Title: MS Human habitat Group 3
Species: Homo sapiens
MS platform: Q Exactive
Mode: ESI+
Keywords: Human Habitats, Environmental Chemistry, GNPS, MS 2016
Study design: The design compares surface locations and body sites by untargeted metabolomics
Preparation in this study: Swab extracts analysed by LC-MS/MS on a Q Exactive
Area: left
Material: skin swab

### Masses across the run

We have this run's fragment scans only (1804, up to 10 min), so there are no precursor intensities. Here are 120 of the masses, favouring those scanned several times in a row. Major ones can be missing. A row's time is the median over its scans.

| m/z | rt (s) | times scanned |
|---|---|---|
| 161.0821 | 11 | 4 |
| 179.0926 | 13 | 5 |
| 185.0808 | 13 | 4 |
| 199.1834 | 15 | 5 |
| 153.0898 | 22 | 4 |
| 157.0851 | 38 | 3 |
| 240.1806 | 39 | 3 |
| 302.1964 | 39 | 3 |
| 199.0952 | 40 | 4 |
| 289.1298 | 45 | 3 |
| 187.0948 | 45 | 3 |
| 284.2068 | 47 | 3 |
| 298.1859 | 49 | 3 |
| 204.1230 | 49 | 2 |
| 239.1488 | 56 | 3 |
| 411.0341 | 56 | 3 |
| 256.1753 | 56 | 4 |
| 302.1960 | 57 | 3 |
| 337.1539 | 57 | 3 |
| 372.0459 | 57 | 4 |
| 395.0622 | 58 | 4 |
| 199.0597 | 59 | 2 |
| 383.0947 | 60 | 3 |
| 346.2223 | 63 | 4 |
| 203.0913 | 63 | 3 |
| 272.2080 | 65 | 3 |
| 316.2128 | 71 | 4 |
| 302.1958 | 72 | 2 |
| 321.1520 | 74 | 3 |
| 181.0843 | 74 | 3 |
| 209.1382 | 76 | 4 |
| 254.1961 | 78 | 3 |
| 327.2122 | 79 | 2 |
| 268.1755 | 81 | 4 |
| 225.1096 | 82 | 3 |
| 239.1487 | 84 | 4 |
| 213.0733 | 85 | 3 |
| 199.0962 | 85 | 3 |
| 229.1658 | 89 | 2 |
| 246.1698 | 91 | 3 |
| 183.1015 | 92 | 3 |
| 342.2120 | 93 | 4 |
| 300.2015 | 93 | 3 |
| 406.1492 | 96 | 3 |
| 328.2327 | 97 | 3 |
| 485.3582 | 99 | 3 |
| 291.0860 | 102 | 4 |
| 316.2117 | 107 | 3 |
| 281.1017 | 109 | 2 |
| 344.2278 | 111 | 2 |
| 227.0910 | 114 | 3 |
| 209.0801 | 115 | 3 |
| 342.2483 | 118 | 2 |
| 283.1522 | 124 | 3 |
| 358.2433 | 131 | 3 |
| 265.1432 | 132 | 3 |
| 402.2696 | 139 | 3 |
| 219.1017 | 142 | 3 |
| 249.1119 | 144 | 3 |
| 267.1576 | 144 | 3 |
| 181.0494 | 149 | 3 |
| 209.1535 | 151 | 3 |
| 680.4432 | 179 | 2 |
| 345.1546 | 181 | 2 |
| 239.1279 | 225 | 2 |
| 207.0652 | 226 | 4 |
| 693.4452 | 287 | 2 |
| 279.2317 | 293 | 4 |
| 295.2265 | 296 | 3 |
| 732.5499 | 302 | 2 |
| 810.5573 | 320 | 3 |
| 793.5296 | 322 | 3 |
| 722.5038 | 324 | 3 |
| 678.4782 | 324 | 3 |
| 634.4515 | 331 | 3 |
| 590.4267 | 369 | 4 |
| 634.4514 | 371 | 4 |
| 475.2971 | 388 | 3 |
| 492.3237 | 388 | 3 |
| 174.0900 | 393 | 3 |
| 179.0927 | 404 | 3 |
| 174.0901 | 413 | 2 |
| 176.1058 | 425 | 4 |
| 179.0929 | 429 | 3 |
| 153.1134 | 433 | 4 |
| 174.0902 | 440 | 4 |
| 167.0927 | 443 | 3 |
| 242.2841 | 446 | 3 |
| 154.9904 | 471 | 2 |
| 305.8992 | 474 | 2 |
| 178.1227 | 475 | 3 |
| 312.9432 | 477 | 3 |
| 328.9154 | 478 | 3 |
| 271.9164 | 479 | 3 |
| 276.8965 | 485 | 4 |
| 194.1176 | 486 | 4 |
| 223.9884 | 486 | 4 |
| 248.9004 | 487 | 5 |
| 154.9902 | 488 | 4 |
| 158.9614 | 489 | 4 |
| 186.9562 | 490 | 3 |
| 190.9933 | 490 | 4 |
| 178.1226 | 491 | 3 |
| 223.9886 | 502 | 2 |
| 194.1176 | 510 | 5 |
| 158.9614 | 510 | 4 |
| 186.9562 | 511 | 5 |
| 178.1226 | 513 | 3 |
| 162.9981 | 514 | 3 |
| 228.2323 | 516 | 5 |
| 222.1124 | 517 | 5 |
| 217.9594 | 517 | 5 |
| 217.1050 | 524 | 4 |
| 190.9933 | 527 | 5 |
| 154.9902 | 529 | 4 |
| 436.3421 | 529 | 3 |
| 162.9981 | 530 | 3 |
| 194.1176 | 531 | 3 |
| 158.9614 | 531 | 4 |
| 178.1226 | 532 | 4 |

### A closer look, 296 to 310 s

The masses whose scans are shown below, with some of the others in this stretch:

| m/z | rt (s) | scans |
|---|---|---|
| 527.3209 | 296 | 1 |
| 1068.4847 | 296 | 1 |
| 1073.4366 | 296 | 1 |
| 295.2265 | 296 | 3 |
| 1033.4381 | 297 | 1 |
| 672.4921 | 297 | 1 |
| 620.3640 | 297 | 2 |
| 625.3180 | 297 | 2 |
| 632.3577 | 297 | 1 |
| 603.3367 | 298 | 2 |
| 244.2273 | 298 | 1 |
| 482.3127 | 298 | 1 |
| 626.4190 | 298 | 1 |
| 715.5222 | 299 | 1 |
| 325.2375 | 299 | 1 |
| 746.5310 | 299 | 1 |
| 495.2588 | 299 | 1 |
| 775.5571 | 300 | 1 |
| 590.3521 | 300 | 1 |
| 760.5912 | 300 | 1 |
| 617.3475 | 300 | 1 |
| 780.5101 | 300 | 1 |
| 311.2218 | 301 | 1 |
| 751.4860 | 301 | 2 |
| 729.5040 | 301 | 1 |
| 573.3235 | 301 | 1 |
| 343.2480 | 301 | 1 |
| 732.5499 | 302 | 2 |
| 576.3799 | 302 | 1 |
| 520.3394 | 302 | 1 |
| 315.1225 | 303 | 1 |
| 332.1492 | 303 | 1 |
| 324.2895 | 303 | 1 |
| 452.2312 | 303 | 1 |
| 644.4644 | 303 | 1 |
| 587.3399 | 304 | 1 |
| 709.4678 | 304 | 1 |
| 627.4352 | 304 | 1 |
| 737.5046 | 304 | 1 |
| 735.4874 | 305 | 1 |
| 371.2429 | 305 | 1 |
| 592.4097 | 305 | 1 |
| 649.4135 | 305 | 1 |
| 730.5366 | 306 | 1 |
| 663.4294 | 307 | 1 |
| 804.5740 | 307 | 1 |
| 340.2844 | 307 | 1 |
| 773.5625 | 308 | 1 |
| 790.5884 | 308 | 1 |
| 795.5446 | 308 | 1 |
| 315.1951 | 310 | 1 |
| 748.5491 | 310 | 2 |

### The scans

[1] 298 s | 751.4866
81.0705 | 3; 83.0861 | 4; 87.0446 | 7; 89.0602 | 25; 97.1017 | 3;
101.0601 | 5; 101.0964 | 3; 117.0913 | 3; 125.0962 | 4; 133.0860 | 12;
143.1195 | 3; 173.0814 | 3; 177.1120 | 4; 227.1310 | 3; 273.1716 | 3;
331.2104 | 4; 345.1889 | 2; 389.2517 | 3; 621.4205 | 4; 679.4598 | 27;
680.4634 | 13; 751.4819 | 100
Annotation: Small ions: 173.0814 C8H13O4+, 125.0962 C8H13O+, 117.0913 C6H13O2+, 101.0964 C6H13O+, 101.0601 C5H9O2+, 97.1017 C7H13+, 89.0602 C4H9O2+, 87.0446 C4H7O2+, 83.0861 C6H11+, 81.0705 C6H9+. Commonly read as 89.0602 (polyethylene glycol unit), though other structures fit.

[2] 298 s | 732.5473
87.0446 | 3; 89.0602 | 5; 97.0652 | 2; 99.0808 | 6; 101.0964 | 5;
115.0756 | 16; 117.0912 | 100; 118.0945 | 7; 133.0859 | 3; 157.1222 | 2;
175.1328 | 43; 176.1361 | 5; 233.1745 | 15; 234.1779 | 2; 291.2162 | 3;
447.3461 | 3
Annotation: Tentatively PPG (12), CC(O)COC(C)COC(C)COC(C)COC(C)COC(C)COC(C)COC(C)COC(C)COC(C)COC(C)COC(C)CO (C36H74O13, [M+NH4]+). Class: Organooxygen compounds.
Peaks: m/z 233.1745 C12H25O4+ | m/z 175.1328 C9H19O3+ | m/z 117.0912 C6H13O2+ | m/z 115.0756 C6H11O2+ | m/z 101.0964 C6H13O+ | m/z 99.0808 C6H11O+ | m/z 89.0602 C4H9O2+
Ranked candidates for C36H74O13 [M+NH4]+: 69% PPG (12), CC(O)COC(C)COC(C)COC(C)COC(C)COC(C)COC(C)COC(C)COC(C)COC(C)COC(C)COC(C)CO | 5% OCCCOCCCOCCCOCCCOCCCOCCCOCCCOCCCOCCCOCCCOCCCOCCCO | 26% not listed

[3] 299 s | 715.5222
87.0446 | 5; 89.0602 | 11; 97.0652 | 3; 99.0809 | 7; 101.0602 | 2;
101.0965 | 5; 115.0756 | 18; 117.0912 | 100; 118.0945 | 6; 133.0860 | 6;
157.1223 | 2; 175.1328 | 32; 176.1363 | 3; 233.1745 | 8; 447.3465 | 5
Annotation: Appears at about the same time as scan 2, and the two masses fit one molecule, C36H74O13, as [M+NH4]+ there and [M+H]+ here. Tentatively PPG (12), CC(O)COC(C)COC(C)COC(C)COC(C)COC(C)COC(C)COC(C)COC(C)COC(C)COC(C)COC(C)CO (C36H74O13, [M+H]+). Class: Organooxygen compounds.
Peaks: m/z 233.1745 C12H25O4+ | m/z 175.1328 C9H19O3+ | m/z 117.0912 C6H13O2+ | m/z 115.0756 C6H11O2+ | m/z 101.0965 C6H13O+ | m/z 99.0809 C6H11O+ | m/z 89.0602 C4H9O2+ | m/z 87.0446 C4H7O2+
Ranked candidates for C36H74O13 [M+H]+: 68% PPG (12), CC(O)COC(C)COC(C)COC(C)COC(C)COC(C)COC(C)COC(C)COC(C)COC(C)COC(C)COC(C)CO | 32% not listed

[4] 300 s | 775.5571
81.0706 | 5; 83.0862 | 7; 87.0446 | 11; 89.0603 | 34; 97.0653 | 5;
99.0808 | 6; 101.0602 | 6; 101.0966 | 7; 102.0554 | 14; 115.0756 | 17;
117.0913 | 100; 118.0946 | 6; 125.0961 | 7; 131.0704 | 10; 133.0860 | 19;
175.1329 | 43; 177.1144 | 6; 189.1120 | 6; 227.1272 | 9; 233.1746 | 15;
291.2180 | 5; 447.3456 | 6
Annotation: Small ions: 131.0704 C6H11O3+, 125.0961 C8H13O+, 117.0913 C6H13O2+, 115.0756 C6H11O2+, 102.0554 C4H8NO2+, 101.0966 C6H13O+, 101.0602 C5H9O2+, 99.0808 C6H11O+, 89.0603 C4H9O2+, 87.0446 C4H7O2+, 83.0862 C6H11+, 81.0706 C6H9+. Commonly read as 89.0603 (polyethylene glycol unit), though other structures fit.

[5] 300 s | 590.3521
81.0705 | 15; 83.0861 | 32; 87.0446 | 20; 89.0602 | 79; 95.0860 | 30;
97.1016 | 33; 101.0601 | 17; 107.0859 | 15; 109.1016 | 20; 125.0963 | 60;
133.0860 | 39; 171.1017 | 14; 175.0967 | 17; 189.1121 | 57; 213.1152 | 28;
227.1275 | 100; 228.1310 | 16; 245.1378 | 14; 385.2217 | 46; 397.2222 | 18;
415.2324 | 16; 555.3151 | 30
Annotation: Ion formula probably C29H52NO11+. A better scan would help confirm this.
Peaks: m/z 415.2324 C21H35O8+ | m/z 397.2222 C21H33O7+ | m/z 385.2217 C20H33O7+ | m/z 245.1378 C12H21O5+ | m/z 227.1275 C12H19O4+ | m/z 213.1152 C14H15NO+• | m/z 189.1121 C9H17O4+ | m/z 175.0967 C8H15O4+ | m/z 171.1017 C9H15O3+ | m/z 125.0963 C8H13O+ | m/z 109.1016 C8H13+ | m/z 107.0859 C8H11+ | m/z 101.0601 C5H9O2+ | m/z 97.1016 C7H13+ | m/z 95.0860 C7H11+ | m/z 89.0602 C4H9O2+ | m/z 87.0446 C4H7O2+ | m/z 83.0861 C6H11+ | m/z 81.0705 C6H9+

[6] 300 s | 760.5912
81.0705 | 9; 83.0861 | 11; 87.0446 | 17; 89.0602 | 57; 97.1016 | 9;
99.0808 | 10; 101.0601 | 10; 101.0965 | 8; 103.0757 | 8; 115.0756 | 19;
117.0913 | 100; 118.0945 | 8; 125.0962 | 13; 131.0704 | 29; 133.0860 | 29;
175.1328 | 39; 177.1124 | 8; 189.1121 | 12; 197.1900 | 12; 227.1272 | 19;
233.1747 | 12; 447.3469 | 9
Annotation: Small ions: 131.0704 C6H11O3+, 125.0962 C8H13O+, 117.0913 C6H13O2+, 115.0756 C6H11O2+, 103.0757 C5H11O2+, 101.0965 C6H13O+, 101.0601 C5H9O2+, 99.0808 C6H11O+, 97.1016 C7H13+, 89.0602 C4H9O2+, 87.0446 C4H7O2+, 83.0861 C6H11+, 81.0705 C6H9+. Commonly read as 89.0602 (polyethylene glycol unit), though other structures fit.

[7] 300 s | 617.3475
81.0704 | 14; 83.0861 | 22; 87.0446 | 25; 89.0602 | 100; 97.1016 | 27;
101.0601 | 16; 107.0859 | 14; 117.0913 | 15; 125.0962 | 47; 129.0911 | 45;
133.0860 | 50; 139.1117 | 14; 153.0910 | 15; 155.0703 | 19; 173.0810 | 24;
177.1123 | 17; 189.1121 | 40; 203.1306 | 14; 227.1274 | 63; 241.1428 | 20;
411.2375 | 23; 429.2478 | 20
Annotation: Small ions: 155.0703 C8H11O3+, 139.1117 C9H15O+, 129.0911 C7H13O2+, 125.0962 C8H13O+, 117.0913 C6H13O2+, 107.0859 C8H11+, 101.0601 C5H9O2+, 97.1016 C7H13+, 89.0602 C4H9O2+, 87.0446 C4H7O2+, 83.0861 C6H11+, 81.0704 C6H9+. Commonly read as 89.0602 (polyethylene glycol unit), though other structures fit.

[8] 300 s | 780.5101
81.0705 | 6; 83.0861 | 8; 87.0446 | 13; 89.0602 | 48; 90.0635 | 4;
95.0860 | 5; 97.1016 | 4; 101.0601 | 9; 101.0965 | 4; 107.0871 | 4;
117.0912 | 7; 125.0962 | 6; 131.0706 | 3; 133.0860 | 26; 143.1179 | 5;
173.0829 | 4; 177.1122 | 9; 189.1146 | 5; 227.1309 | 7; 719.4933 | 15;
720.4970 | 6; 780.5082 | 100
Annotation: Small ions: 143.1179 C7H15N2O+, 131.0706 C6H11O3+, 125.0962 C8H13O+, 117.0912 C6H13O2+, 101.0965 C6H13O+, 101.0601 C5H9O2+, 97.1016 C7H13+, 95.0860 C7H11+, 89.0602 C4H9O2+, 87.0446 C4H7O2+, 83.0861 C6H11+, 81.0705 C6H9+. Commonly read as 89.0602 (polyethylene glycol unit), though other structures fit.

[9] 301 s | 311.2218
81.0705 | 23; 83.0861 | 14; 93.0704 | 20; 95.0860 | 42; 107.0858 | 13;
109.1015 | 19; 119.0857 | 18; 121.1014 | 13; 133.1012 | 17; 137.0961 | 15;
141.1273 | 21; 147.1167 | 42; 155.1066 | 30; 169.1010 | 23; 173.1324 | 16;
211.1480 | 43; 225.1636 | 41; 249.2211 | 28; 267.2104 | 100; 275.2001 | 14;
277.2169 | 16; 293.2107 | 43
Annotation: The ion is C18H31O4+. A better scan would help confirm this.
Peaks: m/z 293.2107 C18H29O3+ loss of H2O | m/z 275.2001 C18H27O2+ loss of 2 H2O | m/z 249.2211 C17H29O+ loss of CH2O3 | m/z 225.1636 C17H21+ | m/z 211.1480 C16H19+ | m/z 169.1010 C13H13+ | m/z 155.1066 C9H15O2+ | m/z 147.1167 C11H15+ | m/z 141.1273 C9H17O+ | m/z 137.0961 C9H13O+ | m/z 121.1014 C9H13+ | m/z 119.0857 C9H11+ | m/z 109.1015 C8H13+ | m/z 107.0858 C8H11+ | m/z 95.0860 C7H11+ | m/z 93.0704 C7H9+ | m/z 83.0861 C6H11+ | m/z 81.0705 C6H9+

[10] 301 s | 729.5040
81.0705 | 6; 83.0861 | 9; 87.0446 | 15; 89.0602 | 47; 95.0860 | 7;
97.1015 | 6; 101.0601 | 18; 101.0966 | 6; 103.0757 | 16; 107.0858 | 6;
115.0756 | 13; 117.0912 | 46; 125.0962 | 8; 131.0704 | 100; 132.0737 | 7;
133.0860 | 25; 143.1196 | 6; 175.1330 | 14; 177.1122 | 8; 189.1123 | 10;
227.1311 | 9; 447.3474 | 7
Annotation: Small ions: 131.0704 C6H11O3+, 125.0962 C8H13O+, 117.0912 C6H13O2+, 115.0756 C6H11O2+, 107.0858 C8H11+, 103.0757 C5H11O2+, 101.0966 C6H13O+, 101.0601 C5H9O2+, 97.1015 C7H13+, 95.0860 C7H11+, 89.0602 C4H9O2+, 87.0446 C4H7O2+, 83.0861 C6H11+, 81.0705 C6H9+. Commonly read as 89.0602 (polyethylene glycol unit), though other structures fit.

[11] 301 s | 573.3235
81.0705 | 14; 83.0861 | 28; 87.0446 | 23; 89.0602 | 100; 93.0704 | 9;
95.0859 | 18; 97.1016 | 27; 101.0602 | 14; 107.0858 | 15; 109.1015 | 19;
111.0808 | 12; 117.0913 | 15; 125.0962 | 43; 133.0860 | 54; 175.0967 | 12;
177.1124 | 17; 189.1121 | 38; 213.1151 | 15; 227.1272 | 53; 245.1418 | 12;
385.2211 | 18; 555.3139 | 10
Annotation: Small ions: 125.0962 C8H13O+, 117.0913 C6H13O2+, 111.0808 C7H11O+, 109.1015 C8H13+, 107.0858 C8H11+, 101.0602 C5H9O2+, 97.1016 C7H13+, 95.0859 C7H11+, 93.0704 C7H9+, 89.0602 C4H9O2+, 87.0446 C4H7O2+, 83.0861 C6H11+, 81.0705 C6H9+. Commonly read as 89.0602 (polyethylene glycol unit), though other structures fit.

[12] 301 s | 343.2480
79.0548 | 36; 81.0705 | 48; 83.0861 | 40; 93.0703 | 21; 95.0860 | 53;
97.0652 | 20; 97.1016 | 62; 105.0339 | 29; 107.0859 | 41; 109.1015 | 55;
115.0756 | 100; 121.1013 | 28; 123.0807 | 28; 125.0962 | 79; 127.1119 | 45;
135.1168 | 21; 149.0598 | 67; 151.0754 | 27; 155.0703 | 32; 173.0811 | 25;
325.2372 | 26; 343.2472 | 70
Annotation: Ion formula probably C19H35O5+. A better scan would help confirm this.
Peaks: m/z 343.2472 C19H35O5+ (precursor) | m/z 325.2372 C19H33O4+ loss of H2O | m/z 173.0811 C8H13O4+ | m/z 155.0703 C8H11O3+ | m/z 151.0754 C9H11O2+ | m/z 149.0598 C9H9O2+ | m/z 135.1168 C10H15+ | m/z 127.1119 C8H15O+ | m/z 125.0962 C8H13O+ | m/z 123.0807 C8H11O+ | m/z 121.1013 C9H13+ | m/z 115.0756 C6H11O2+ | m/z 109.1015 C8H13+ | m/z 107.0859 C8H11+ | m/z 105.0339 C7H5O+ | m/z 97.1016 C7H13+ | m/z 97.0652 C6H9O+ | m/z 95.0860 C7H11+ | m/z 93.0703 C7H9+ | m/z 83.0861 C6H11+ | m/z 81.0705 C6H9+ | m/z 79.0548 C6H7+

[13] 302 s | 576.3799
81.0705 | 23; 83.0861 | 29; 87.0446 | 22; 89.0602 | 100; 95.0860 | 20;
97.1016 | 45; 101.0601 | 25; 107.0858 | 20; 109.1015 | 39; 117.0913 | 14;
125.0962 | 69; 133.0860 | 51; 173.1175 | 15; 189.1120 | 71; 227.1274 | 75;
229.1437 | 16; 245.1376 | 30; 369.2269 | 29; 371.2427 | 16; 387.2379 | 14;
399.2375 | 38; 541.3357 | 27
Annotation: Ion formula probably C26H58NO10S+. This spectrum alone may not be enough to confirm it.
Peaks: m/z 229.1437 C12H21O4+ | m/z 227.1274 C12H19O4+ | m/z 189.1120 C9H17O4+ | m/z 173.1175 C9H17O3+ | m/z 125.0962 C8H13O+ | m/z 117.0913 C6H13O2+ | m/z 109.1015 C8H13+ | m/z 107.0858 C8H11+ | m/z 101.0601 C5H9O2+ | m/z 97.1016 C7H13+ | m/z 95.0860 C7H11+ | m/z 89.0602 C4H9O2+ | m/z 87.0446 C4H7O2+ | m/z 83.0861 C6H11+ | m/z 81.0705 C6H9+
Ranked candidates for C26H54O10S [M+NH4]+: 31% CCCCCCCCCCCCCCOCCOCCOCCOCCOCCOCCOS(=O)(=O)O | 69% not listed

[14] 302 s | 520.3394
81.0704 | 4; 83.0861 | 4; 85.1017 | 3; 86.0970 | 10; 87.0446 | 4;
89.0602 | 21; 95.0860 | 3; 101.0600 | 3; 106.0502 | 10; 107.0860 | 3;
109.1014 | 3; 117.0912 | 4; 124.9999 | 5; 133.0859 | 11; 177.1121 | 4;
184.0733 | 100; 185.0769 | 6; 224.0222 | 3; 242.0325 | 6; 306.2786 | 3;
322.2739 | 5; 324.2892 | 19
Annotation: Tentatively the lipid LPC 18:2 (C26H50NO7P, [M+H]+). A better scan would help confirm this.
Peaks: m/z 324.2892 C20H38NO2+ | m/z 322.2739 C20H36NO2+ | m/z 184.0733 C5H15NO4P+ | m/z 124.9999 C2H6O4P+ | m/z 106.0502 C3H8NO3+ | m/z 86.0970 C5H12N+ | m/z 83.0861 C6H11+

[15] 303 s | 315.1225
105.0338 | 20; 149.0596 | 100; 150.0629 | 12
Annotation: Tentatively Diethylene glycol dibenzoate, O=C(OCCOCCOC(=O)c1ccccc1)c1ccccc1 (C18H18O5, [M+H]+).
Peaks: m/z 149.0596 C9H9O2+ | m/z 105.0338 C7H5O+
Ranked candidates for C18H18O5 [M+H]+: 54% Diethylene glycol dibenzoate, O=C(OCCOCCOC(=O)c1ccccc1)c1ccccc1 | 46% not listed

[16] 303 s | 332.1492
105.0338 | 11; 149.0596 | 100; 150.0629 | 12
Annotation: Comes out with scan 15, and together they fit one molecule, C18H18O5, as [M+H]+ there and [M+NH4]+ here. [M+NH4]+ of C18H18O5: Diethylene glycol dibenzoate, O=C(OCCOCCOC(=O)c1ccccc1)c1ccccc1. Class: Benzene and substituted derivatives.
Peaks: m/z 149.0596 C9H9O2+ (piece *CCOC(=O)c1ccccc1) | m/z 105.0338 C7H5O+ benzoyl
Ranked candidates for C18H18O5 [M+NH4]+: 97% Diethylene glycol dibenzoate, O=C(OCCOCCOC(=O)c1ccccc1)c1ccccc1 | 3% not listed

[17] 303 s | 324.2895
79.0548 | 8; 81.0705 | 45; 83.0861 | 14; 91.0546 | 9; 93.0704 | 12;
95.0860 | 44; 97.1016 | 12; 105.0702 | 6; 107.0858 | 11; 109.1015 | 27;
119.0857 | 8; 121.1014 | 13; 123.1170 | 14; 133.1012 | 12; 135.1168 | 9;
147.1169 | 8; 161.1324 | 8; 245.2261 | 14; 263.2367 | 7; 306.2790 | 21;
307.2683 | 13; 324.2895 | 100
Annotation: The ion is C20H38NO2+.
Peaks: m/z 324.2895 C20H38NO2+ (precursor) | m/z 306.2790 C20H36NO+ loss of H2O | m/z 263.2367 C18H31O+ loss of C2H7NO | m/z 245.2261 C18H29+ | m/z 161.1324 C12H17+ | m/z 147.1169 C11H15+ | m/z 135.1168 C10H15+ | m/z 123.1170 C9H15+ | m/z 121.1014 C9H13+ | m/z 119.0857 C9H11+ | m/z 109.1015 C8H13+ | m/z 107.0858 C8H11+ | m/z 105.0702 C8H9+ | m/z 97.1016 C7H13+ | m/z 95.0860 C7H11+ | m/z 93.0704 C7H9+ | m/z 91.0546 C7H7+ | m/z 83.0861 C6H11+ | m/z 81.0705 C6H9+ | m/z 79.0548 C6H7+

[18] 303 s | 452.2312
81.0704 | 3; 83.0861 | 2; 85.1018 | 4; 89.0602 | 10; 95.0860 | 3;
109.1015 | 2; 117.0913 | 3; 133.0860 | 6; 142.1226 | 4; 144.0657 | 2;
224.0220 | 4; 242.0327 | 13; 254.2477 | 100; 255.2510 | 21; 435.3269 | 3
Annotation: Ion formula probably C20H38NO8S+.
Peaks: m/z 254.2477 C16H32NO+ | m/z 242.0327 C6H12NO7S+ | m/z 224.0220 C6H10NO6S+ | m/z 89.0602 C4H9O2+
Ranked candidates for C20H37NO8S [M+H]+: 19% 4-oxo-2-sulfo-4-[2-(tetradecanoylamino)ethoxy]butanoic acid, CCCCCCCCCCCCCC(O)=NCCOC(=O)CC(C(=O)O)S(=O)(=O)O | 81% not listed

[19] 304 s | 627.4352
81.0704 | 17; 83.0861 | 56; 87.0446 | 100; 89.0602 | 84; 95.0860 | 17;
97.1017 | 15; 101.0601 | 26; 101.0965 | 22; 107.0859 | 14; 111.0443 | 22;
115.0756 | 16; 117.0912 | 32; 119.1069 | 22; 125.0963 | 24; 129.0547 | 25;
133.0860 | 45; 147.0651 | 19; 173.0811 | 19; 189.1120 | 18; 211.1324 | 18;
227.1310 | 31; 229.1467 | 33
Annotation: Small ions: 173.0811 C8H13O4+, 129.0547 C6H9O3+, 125.0963 C8H13O+, 119.1069 C6H15O2+, 117.0912 C6H13O2+, 115.0756 C6H11O2+, 111.0443 C6H7O2+, 107.0859 C8H11+, 101.0965 C6H13O+, 101.0601 C5H9O2+, 97.1017 C7H13+, 95.0860 C7H11+, 89.0602 C4H9O2+, 87.0446 C4H7O2+, 83.0861 C6H11+, 81.0704 C6H9+. Commonly read as 89.0602 (polyethylene glycol unit), though other structures fit.

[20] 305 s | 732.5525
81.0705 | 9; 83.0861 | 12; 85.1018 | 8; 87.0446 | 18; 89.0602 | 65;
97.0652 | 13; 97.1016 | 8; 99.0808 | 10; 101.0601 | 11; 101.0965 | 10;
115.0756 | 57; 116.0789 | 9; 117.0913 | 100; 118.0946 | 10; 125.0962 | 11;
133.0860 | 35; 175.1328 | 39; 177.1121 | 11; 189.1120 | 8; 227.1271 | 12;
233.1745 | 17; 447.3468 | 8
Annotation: Tentative formulas, best first: C40H79NO8P+, score 0.79. The first would be C40H78NO8P as [M+H]+. Under C40H79NO8P+: assigned ions: 233.1745 C12H25O4+, 189.1120 C9H17O4+, 175.1328 C9H19O3+, 125.0962 C8H13O+, 117.0913 C6H13O2+, 115.0756 C6H11O2+, 101.0965 C6H13O+, 101.0601 C5H9O2+, 99.0808 C6H11O+, 97.1016 C7H13+, 97.0652 C6H9O+, 87.0446 C4H7O2+, 85.1018 C6H13+, 83.0861 C6H11+, 81.0705 C6H9+.

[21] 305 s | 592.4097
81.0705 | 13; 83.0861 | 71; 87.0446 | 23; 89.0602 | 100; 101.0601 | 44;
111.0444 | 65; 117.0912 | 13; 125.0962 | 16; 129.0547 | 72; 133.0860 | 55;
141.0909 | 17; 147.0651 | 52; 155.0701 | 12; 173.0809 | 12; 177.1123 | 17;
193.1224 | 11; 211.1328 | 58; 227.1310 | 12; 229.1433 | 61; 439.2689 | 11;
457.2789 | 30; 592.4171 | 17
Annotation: Small ions: 155.0701 C8H11O3+, 141.0909 C8H13O2+, 129.0547 C6H9O3+, 125.0962 C8H13O+, 117.0912 C6H13O2+, 111.0444 C6H7O2+, 101.0601 C5H9O2+, 89.0602 C4H9O2+, 87.0446 C4H7O2+, 83.0861 C6H11+, 81.0705 C6H9+. Commonly read as 89.0602 (polyethylene glycol unit), though other structures fit.

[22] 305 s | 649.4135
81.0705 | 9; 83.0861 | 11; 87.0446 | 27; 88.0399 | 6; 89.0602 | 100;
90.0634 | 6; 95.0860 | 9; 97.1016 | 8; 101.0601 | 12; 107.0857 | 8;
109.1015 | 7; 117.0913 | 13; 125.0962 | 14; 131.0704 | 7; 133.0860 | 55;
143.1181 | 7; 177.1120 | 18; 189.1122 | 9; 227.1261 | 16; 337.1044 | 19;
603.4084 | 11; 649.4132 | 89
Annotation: Tentative formulas, best first: C29H57N6O10+, score 0.26; C31H62NaO12+, score 0.10. Losses from the precursor: CH2O2 to 603.4084. Small ions: 143.1181 C7H15N2O+, 131.0704 C6H11O3+, 125.0962 C8H13O+, 117.0913 C6H13O2+, 109.1015 C8H13+, 107.0857 C8H11+, 101.0601 C5H9O2+, 97.1016 C7H13+, 95.0860 C7H11+, 89.0602 C4H9O2+, 88.0399 C3H6NO2+, 87.0446 C4H7O2+, 83.0861 C6H11+, 81.0705 C6H9+. Commonly read as 89.0602 (polyethylene glycol unit), though other structures fit.

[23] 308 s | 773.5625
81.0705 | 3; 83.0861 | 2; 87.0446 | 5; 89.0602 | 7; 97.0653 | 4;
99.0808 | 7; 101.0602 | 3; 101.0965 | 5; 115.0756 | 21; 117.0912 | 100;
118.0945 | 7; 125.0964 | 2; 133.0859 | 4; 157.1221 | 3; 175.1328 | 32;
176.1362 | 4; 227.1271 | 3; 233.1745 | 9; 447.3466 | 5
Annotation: Tentatively CC(O)COC(C)COC(C)COC(C)COC(C)COC(C)COC(C)COC(C)COC(C)COC(C)COC(C)COC(C)COC(C)CO (C39H80O14, [M+H]+). Class: Organooxygen compounds.
Peaks: m/z 233.1745 C12H25O4+ | m/z 175.1328 C9H19O3+ | m/z 117.0912 C6H13O2+ | m/z 115.0756 C6H11O2+ | m/z 101.0965 C6H13O+ | m/z 99.0808 C6H11O+ | m/z 89.0602 C4H9O2+ | m/z 87.0446 C4H7O2+
Ranked candidates for C39H80O14 [M+H]+: 64% CC(O)COC(C)COC(C)COC(C)COC(C)COC(C)COC(C)COC(C)COC(C)COC(C)COC(C)COC(C)COC(C)CO | 36% not listed

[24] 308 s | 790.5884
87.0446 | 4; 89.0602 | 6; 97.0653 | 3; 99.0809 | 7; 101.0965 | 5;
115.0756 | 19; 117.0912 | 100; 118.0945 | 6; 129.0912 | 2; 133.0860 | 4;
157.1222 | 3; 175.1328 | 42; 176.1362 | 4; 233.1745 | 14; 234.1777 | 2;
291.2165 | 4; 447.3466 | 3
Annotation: Appears at about the same time as scan 23, and the two masses fit one molecule, C39H80O14, as [M+H]+ there and [M+NH4]+ here. [M+NH4]+ of C39H80O14, probably CC(O)COC(C)COC(C)COC(C)COC(C)COC(C)COC(C)COC(C)COC(C)COC(C)COC(C)COC(C)COC(C)CO. Class: Organooxygen compounds.
Peaks: m/z 233.1745 C12H25O4+ | m/z 175.1328 C9H19O3+ | m/z 117.0912 C6H13O2+ | m/z 115.0756 C6H11O2+ | m/z 101.0965 C6H13O+ | m/z 99.0809 C6H11O+ | m/z 89.0602 C4H9O2+ (piece *COC(C)CO) | m/z 87.0446 C4H7O2+
Ranked candidates for C39H80O14 [M+NH4]+: 75% CC(O)COC(C)COC(C)COC(C)COC(C)COC(C)COC(C)COC(C)COC(C)COC(C)COC(C)COC(C)COC(C)CO | 25% not listed

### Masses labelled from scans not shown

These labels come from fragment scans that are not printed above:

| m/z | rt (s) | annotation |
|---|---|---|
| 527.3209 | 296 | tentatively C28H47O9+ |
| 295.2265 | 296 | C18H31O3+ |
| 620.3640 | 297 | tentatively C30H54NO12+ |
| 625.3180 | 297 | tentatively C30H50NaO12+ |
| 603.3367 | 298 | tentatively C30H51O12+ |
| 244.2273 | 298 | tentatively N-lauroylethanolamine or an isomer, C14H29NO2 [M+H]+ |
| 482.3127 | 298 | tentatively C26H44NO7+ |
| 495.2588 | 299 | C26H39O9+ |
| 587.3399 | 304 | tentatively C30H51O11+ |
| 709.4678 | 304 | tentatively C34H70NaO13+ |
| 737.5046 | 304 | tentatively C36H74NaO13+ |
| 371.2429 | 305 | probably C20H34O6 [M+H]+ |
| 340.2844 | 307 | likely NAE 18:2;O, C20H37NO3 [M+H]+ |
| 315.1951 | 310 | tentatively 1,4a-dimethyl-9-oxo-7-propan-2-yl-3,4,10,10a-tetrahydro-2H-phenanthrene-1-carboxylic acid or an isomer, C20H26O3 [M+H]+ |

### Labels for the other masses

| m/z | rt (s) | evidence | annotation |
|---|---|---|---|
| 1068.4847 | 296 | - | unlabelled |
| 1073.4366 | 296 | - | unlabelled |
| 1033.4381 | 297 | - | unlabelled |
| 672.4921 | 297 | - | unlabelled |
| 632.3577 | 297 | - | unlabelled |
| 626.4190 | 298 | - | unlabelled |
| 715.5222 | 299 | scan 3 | tentatively PPG (12), C36H74O13 [M+H]+, usually a lab contaminant |
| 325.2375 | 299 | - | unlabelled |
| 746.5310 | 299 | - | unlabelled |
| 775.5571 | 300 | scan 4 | unlabelled |
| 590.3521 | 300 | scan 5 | tentatively C29H52NO11+ |
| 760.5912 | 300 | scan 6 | unlabelled |
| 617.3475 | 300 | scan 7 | unlabelled |
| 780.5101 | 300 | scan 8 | unlabelled |
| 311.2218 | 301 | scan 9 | probably C18H31O4+ |
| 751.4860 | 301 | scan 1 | unlabelled |
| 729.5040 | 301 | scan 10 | unlabelled |
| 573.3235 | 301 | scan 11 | unlabelled |
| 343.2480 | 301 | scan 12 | tentatively C19H35O5+ |
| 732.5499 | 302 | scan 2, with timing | probably [M+NH4]+ of the molecule that gives 715.5222 (tentatively PPG (12)), usually a lab contaminant |
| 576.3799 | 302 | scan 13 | tentatively C26H58NO10S+ |
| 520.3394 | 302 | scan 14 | tentatively LPC 18:2, C26H50NO7P [M+H]+ |
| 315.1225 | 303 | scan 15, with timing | probably [M+H]+ of the molecule that gives 332.1492 (Diethylene glycol dibenzoate), usually a lab contaminant |
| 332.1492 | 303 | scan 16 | Diethylene glycol dibenzoate, C18H18O5 [M+NH4]+, usually a lab contaminant |
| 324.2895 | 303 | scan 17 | C20H38NO2+ |
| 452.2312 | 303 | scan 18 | tentatively C20H38NO8S+ |
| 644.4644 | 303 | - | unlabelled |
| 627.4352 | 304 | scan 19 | unlabelled |
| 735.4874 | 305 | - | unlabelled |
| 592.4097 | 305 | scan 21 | unlabelled |
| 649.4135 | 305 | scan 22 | unlabelled |
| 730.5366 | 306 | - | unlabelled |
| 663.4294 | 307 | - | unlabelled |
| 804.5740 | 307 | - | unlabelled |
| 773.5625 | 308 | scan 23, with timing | probably [M+H]+ of the molecule that gives 790.5884 (C39H80O14), usually a lab contaminant |
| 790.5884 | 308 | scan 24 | likely CC(O)COC(C)COC(C)COC(C)COC(C)COC(C)COC(C)COC(C)COC(C)COC(C)COC(C)COC(C)COC(C)CO, C39H80O14 [M+NH4]+, usually a lab contaminant |
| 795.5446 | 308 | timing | probably [M+Na]+ of the molecule that gives 790.5884 (C39H80O14), usually a lab contaminant |
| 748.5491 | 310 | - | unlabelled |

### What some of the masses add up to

- At 299 s, 2 masses probably come from one molecule, tentatively PPG (12) (C36H74O13), usually a lab contaminant: 715.5222 [M+H]+ and 732.5499 [M+NH4]+.
- At 303 s, 2 masses probably come from one molecule, Diethylene glycol dibenzoate (C18H18O5), usually a lab contaminant: 332.1492 [M+NH4]+ and 315.1225 [M+H]+.
- At 308 s, 3 masses probably come from one molecule, likely CC(O)COC(C)COC(C)COC(C)COC(C)COC(C)COC(C)COC(C)COC(C)COC(C)COC(C)COC(C)COC(C)CO (C39H80O14), usually a lab contaminant: 790.5884 [M+NH4]+, 773.5625 [M+H]+ and 795.5446 [M+Na]+.